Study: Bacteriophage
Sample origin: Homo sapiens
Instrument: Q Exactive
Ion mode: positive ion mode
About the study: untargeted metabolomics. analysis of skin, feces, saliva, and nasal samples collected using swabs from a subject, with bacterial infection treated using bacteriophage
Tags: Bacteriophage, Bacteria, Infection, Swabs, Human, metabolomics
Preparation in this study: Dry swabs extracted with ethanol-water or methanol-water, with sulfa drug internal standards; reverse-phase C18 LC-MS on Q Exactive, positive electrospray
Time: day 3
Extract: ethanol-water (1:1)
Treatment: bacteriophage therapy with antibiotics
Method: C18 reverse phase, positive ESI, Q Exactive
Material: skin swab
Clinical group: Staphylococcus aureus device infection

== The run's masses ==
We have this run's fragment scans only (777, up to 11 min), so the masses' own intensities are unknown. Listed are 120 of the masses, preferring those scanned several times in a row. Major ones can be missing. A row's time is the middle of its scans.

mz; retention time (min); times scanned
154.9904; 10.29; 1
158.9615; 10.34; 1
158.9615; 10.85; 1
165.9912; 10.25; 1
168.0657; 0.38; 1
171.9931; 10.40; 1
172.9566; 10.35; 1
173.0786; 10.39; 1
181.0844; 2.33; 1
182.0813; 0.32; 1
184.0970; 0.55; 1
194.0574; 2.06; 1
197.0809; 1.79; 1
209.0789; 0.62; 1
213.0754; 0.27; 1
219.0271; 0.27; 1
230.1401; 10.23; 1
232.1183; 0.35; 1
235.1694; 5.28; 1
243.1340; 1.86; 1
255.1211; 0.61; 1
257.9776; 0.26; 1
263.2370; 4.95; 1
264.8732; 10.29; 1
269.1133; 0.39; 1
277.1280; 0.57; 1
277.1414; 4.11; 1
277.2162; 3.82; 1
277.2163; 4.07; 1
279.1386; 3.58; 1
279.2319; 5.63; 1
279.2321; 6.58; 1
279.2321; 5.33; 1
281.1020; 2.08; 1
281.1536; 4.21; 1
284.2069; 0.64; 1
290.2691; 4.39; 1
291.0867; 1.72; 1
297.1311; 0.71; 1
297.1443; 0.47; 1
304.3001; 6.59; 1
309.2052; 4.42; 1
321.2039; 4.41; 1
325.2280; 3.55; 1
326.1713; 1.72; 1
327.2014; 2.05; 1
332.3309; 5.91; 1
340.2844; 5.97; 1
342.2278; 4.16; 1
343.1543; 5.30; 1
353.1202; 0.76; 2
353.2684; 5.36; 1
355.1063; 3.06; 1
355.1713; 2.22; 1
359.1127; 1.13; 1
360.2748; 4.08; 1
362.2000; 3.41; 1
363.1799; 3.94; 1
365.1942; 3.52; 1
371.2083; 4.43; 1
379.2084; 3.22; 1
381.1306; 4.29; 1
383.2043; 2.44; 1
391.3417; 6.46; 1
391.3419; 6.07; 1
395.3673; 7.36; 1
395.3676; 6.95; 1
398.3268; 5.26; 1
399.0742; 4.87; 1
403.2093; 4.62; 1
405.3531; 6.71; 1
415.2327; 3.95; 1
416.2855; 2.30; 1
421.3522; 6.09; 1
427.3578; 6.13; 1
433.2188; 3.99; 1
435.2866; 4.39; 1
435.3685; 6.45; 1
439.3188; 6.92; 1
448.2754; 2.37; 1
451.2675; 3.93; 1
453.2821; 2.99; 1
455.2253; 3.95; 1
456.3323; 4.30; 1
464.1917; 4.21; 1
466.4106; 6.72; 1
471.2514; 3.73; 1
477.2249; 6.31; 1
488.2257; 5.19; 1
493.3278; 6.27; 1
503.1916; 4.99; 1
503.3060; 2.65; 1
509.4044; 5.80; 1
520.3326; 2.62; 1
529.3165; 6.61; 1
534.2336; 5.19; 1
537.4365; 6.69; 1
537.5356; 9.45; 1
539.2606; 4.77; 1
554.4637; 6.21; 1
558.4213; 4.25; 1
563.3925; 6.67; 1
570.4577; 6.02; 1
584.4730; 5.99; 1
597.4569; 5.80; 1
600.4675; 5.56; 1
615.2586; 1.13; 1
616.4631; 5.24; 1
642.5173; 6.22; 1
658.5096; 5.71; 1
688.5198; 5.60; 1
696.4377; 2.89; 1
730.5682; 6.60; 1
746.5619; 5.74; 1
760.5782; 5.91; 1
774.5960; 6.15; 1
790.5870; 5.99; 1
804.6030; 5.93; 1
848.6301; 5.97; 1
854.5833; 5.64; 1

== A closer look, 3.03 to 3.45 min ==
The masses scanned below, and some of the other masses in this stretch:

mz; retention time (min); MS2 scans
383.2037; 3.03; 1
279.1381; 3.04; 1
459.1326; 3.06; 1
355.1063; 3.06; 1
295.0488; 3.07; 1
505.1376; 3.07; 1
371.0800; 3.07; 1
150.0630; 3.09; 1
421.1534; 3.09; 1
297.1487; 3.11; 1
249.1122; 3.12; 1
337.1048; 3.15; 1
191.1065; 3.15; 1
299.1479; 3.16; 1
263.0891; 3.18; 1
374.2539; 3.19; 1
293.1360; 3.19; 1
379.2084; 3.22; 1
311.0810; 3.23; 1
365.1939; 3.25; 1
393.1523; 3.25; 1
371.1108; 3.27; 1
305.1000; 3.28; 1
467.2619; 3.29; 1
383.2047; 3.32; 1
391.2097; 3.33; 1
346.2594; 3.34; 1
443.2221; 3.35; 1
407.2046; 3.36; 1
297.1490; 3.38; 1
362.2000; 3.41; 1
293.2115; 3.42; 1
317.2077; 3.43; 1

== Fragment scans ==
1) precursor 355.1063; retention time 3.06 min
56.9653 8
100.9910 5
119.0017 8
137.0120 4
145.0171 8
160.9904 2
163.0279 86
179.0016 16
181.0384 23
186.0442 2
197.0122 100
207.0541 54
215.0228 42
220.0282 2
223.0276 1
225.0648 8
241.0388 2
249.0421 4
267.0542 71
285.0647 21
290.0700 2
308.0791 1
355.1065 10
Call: Likely metal adduct ion. (p = 0.88)

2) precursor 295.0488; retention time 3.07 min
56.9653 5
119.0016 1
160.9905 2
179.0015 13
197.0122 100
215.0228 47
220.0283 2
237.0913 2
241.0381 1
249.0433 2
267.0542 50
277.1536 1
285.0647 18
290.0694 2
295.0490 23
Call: Likely metal adduct ion. (p = 0.83)

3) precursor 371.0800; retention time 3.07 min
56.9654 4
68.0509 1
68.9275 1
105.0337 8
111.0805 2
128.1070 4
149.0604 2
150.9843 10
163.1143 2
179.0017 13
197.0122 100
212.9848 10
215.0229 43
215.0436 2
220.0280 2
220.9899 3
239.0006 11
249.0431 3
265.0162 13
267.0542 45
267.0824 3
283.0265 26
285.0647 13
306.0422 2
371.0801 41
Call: Tentative formulas, best first: C16H19O8S+, score 0.55. Assuming C16H19O8S+: assigned ions: 283.0265 C12H11O6S+, 267.0542 C9H15O7S+, 265.0162 C12H9O5S+, 239.0006 C10H7O5S+, 215.0229 C5H11O7S+, 212.9848 C8H5O5S+, 197.0122 C5H9O6S+, 179.0017 C5H7O5S+, 105.0337 C7H5O+. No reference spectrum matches.

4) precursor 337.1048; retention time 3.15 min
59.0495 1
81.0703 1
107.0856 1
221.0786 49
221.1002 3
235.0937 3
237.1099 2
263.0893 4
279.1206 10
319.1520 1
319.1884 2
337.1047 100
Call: Ion formula probably C15H22KO6+. Another ion of the same compound would help confirm this.

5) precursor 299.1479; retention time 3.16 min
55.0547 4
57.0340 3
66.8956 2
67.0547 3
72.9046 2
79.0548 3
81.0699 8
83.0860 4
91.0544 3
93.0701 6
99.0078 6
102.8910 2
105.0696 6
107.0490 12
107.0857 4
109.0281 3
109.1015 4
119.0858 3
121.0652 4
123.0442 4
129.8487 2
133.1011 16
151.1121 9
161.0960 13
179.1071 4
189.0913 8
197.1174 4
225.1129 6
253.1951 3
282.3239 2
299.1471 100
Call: Small ions: 161.0960 C11H13O+, 151.1121 C10H15O+, 133.1011 C10H13+, 123.0442 C7H7O2+, 121.0652 C8H9O+, 119.0858 C9H11+, 109.1015 C8H13+, 109.0281 C6H5O2+, 107.0857 C8H11+, 107.0490 C7H7O+, 105.0696 C8H9+, 99.0078 C4H3O3+, 93.0701 C7H9+, 91.0544 C7H7+, 83.0860 C6H11+, 81.0699 C6H9+, 67.0547 C5H7+, 57.0340 C3H5O+, 55.0547 C4H7+. Possible markers: 91.0544 (benzyl or tropylium). No confident formula. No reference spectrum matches.

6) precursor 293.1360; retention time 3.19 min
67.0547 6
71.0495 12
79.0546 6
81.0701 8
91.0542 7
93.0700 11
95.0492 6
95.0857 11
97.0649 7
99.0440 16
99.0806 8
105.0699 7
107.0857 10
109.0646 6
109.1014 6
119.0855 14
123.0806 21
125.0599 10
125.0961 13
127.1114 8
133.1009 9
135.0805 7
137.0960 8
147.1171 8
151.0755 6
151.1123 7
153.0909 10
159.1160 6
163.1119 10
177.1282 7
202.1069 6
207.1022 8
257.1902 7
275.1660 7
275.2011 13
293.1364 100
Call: Ion formula probably C14H22NaO5+. This spectrum alone may not be enough to confirm it. (p = 0.63).
Peak formulas, by exact mass:
  67.0547 C5H7+
  71.0495 C4H7O+
  79.0546 C6H7+
  81.0701 C6H9+
  91.0542 C7H7+
  93.0700 C7H9+
  95.0492 C6H7O+
  95.0857 C7H11+
  97.0649 C6H9O+
  99.0440 C5H7O2+
  99.0806 C6H11O+
  105.0699 C8H9+
  107.0857 C8H11+
  109.0646 C7H9O+
  109.1014 C8H13+
  119.0855 C9H11+
  123.0806 C8H11O+
  125.0599 C7H9O2+
  125.0961 C8H13O+
  127.1114 C8H15O+
  133.1009 C10H13+
  135.0805 C9H11O+
  137.0960 C9H13O+
  147.1171 C11H15+
  151.0755 C9H11O2+
  151.1123 C10H15O+
  153.0909 C9H13O2+
  163.1119 C11H15O+
  177.1282 C12H17O+
  207.1022 C12H15O3+
  293.1364 precursor

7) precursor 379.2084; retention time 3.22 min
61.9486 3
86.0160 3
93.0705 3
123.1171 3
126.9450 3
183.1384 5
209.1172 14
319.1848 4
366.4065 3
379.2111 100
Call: Ion formula probably C19H32NaO6+. A better scan would help confirm this. (p = 0.72).
Peak formulas, by exact mass:
  93.0705 C7H9+
  123.1171 C9H15+
  183.1384 C11H19O2+
  209.1172 C12H17O3+
  379.2111 precursor

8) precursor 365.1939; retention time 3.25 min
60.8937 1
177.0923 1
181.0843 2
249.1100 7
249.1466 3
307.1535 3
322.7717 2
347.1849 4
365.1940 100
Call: Ion C18H30NaO6+, likely [M+Na]+ of C18H30O6; structure open. (p = 0.99).
Peak formulas, by exact mass:
  181.0843 C8H14NaO3+
  249.1100 C12H18NaO4+
  249.1466 C13H22NaO3+
  365.1940 precursor

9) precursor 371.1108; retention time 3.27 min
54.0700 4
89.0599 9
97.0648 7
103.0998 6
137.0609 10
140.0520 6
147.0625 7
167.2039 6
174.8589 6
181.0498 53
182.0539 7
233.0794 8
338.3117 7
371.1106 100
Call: Ion C18H20NaO7+, likely [M+Na]+ of C18H20O7; structure open. A better scan would help confirm this. (p = 0.89).
Peak formulas, by exact mass:
  89.0599 C4H9O2+
  97.0648 C6H9O+
  181.0498 C9H9O4+
  233.0794 C11H14NaO4+
  371.1106 precursor

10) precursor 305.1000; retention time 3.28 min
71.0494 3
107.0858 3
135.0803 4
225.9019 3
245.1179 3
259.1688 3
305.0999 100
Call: Ion formula probably C14H18NaO6+. A better scan would help confirm this. (p = 0.79).
Chance of each structure for C14H18O6 [M+Na]+:
  diethyl 2,5-dioxobicyclo[2.2.2]octane-1,4-dicarboxylate, CCOC(=O)C12CCC(C(=O)OCC)(CC1=O)C(=O)C2 0.22
  not listed 0.78
Peak formulas, by exact mass:
  71.0494 C4H7O+
  107.0858 C8H11+
  135.0803 C9H11O+
  305.0999 precursor

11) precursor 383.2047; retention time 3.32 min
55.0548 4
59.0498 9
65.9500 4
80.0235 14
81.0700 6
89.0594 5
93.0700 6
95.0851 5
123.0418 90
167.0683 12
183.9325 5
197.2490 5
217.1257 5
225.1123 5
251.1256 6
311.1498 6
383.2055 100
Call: Tentatively Tributyl citrate, CCCCOC(=O)CC(O)(CC(=O)OCCCC)C(=O)OCCCC (C18H32O7, [M+Na]+). A better scan would help confirm this. (p = 0.51).
Chance of each structure for C18H32O7 [M+Na]+:
  Tributyl citrate, CCCCOC(=O)CC(O)(CC(=O)OCCCC)C(=O)OCCCC 0.51
  not listed 0.49
Peak formulas, by exact mass:
  55.0548 C4H7+
  59.0498 C3H7O+
  81.0700 C6H9+
  89.0594 C4H9O2+
  93.0700 C7H9+
  95.0851 C7H11+
  123.0418 C5H8NaO2+
  167.0683 C7H12NaO3+
  225.1123 C12H17O4+
  251.1256 C12H20NaO4+
  383.2055 precursor

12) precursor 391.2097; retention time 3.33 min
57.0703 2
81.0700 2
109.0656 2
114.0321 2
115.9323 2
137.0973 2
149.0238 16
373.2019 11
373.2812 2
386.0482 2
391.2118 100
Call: Ion C20H32NaO6+, likely [M+Na]+ of C20H32O6; structure open. (p = 0.70).
Peak formulas, by exact mass:
  57.0703 C4H9+
  81.0700 C6H9+
  109.0656 C7H9O+
  149.0238 C8H5O3+
  391.2118 precursor

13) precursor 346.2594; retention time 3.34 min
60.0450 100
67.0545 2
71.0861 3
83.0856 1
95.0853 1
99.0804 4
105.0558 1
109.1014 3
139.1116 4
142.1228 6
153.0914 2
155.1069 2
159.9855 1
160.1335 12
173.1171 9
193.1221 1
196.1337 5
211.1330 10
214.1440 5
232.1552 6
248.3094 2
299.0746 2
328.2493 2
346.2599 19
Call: Composition C18H36NO5+; not identified further. A better scan would help confirm this. (p = 0.91).
Peak formulas, by exact mass:
  139.1116 C9H15O+
  160.1335 C8H18NO2+
  173.1171 C9H17O3+
  214.1440 C11H20NO3+
  232.1552 C11H22NO4+
  346.2599 precursor

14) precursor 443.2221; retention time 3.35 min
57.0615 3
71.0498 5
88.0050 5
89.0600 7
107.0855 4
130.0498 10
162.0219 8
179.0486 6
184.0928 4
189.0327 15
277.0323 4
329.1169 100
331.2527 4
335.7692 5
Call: Small ions: 130.0498 C5H8NO3+, 89.0600 C4H9O2+. No confident formula. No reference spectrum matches.

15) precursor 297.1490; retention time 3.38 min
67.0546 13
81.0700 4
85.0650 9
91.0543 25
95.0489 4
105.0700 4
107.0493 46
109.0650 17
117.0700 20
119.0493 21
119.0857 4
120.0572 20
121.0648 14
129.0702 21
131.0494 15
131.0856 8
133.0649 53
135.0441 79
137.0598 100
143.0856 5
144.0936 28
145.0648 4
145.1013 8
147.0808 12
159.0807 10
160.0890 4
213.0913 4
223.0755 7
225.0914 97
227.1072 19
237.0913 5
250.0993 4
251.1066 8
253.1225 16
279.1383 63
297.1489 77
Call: Composition C19H21O3+; not identified further. (p = 1.00).
Peak formulas, by exact mass:
  67.0546 C5H7+
  81.0700 C6H9+
  85.0650 C5H9O+
  91.0543 C7H7+
  95.0489 C6H7O+
  105.0700 C8H9+
  107.0493 C7H7O+
  109.0650 C7H9O+
  117.0700 C9H9+
  119.0493 C8H7O+
  120.0572 C8H8O+•
  121.0648 C8H9O+
  129.0702 C10H9+
  131.0494 C9H7O+
  131.0856 C10H11+
  133.0649 C9H9O+
  135.0441 C8H7O2+
  137.0598 C8H9O2+
  143.0856 C11H11+
  144.0936 C11H12+•
  145.0648 C10H9O+
  145.1013 C11H13+
  147.0808 C10H11O+
  159.0807 C11H11O+
  213.0913 C14H13O2+ (C5H8O lost)
  223.0755 C15H11O2+ (C4H10O lost)
  225.0914 C15H13O2+ (C4H8O lost)
  227.1072 C15H15O2+ (C4H6O lost)
  237.0913 C16H13O2+ (C3H8O lost)
  251.1066 C17H15O2+ (C2H6O lost)
  253.1225 C17H17O2+ (C2H4O lost)
  279.1383 C19H19O2+ (H2O lost)
  297.1489 precursor

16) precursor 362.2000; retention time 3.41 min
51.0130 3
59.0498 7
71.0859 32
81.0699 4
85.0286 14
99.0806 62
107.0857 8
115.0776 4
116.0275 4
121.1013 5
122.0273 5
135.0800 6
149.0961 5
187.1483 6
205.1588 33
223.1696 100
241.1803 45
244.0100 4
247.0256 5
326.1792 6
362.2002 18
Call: Tentative formulas, best first: C17H32NO5S+, score 0.69. Top candidate: [M+H]+ of C17H31NO5S. Assuming C17H32NO5S+: assigned product ions: 326.1792 C17H28NO3S+, 241.1803 C14H25O3+, 223.1696 C14H23O2+, 205.1588 C14H21O+, 187.1483 C14H19+, 149.0961 C10H13O+, 135.0800 C9H11O+, 122.0273 C3H8NO2S+, 121.1013 C9H13+, 107.0857 C8H11+, 99.0806 C6H11O+, 85.0286 C4H5O2+, 81.0699 C6H9+, 71.0859 C5H11+, 59.0498 C3H7O+. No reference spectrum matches.

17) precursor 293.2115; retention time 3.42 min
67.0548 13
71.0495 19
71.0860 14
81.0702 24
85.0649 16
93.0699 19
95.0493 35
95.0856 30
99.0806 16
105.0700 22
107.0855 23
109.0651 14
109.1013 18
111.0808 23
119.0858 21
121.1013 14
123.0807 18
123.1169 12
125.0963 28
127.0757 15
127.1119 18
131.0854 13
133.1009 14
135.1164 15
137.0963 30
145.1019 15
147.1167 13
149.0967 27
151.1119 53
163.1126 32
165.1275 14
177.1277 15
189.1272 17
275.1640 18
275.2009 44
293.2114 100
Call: Composition C18H29O3+; not identified further. (p = 1.00).
Peak formulas, by exact mass:
  67.0548 C5H7+
  71.0495 C4H7O+
  71.0860 C5H11+
  81.0702 C6H9+
  85.0649 C5H9O+
  93.0699 C7H9+
  95.0493 C6H7O+
  95.0856 C7H11+
  99.0806 C6H11O+
  105.0700 C8H9+
  107.0855 C8H11+
  109.0651 C7H9O+
  109.1013 C8H13+
  111.0808 C7H11O+
  119.0858 C9H11+
  121.1013 C9H13+
  123.0807 C8H11O+
  123.1169 C9H15+
  125.0963 C8H13O+
  127.0757 C7H11O2+
  127.1119 C8H15O+
  131.0854 C10H11+
  133.1009 C10H13+
  135.1164 C10H15+
  137.0963 C9H13O+
  145.1019 C11H13+
  147.1167 C11H15+
  149.0967 C10H13O+
  151.1119 C10H15O+
  163.1126 C11H15O+
  165.1275 C11H17O+
  177.1277 C12H17O+
  189.1272 C13H17O+
  275.2009 C18H27O2+ (H2O lost)
  293.2114 precursor

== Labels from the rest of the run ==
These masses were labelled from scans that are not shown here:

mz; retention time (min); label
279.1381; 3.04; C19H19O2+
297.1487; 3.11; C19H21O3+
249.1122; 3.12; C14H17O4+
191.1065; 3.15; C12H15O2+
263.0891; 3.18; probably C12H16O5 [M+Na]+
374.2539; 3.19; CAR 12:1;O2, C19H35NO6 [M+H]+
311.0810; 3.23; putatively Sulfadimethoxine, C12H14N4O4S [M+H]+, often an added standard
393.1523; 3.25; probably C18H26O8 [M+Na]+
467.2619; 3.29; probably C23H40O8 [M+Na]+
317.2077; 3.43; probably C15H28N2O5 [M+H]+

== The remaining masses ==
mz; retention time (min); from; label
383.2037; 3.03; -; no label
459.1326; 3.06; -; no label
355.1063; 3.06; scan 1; probably a metal adduct ion
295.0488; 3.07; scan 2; probably a metal adduct ion
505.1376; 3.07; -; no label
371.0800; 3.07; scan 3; no label
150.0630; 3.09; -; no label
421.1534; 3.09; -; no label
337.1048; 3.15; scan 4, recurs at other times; tentatively C15H22KO6+ (perhaps background, or a peak's tail)
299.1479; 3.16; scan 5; no label
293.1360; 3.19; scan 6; tentatively C14H22NaO5+
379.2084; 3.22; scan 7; tentatively C19H32NaO6+
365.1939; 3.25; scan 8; probably C18H30O6 [M+Na]+
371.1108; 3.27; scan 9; probably C18H20O7 [M+Na]+
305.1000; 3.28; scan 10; tentatively C14H18NaO6+
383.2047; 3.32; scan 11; tentatively Tributyl citrate, C18H32O7 [M+Na]+, usually a lab contaminant
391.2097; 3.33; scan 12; probably C20H32O6 [M+Na]+
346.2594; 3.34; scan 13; probably C18H36NO5+
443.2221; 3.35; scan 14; no label
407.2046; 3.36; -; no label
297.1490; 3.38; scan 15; C19H21O3+
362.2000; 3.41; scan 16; no label
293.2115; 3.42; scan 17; C18H29O3+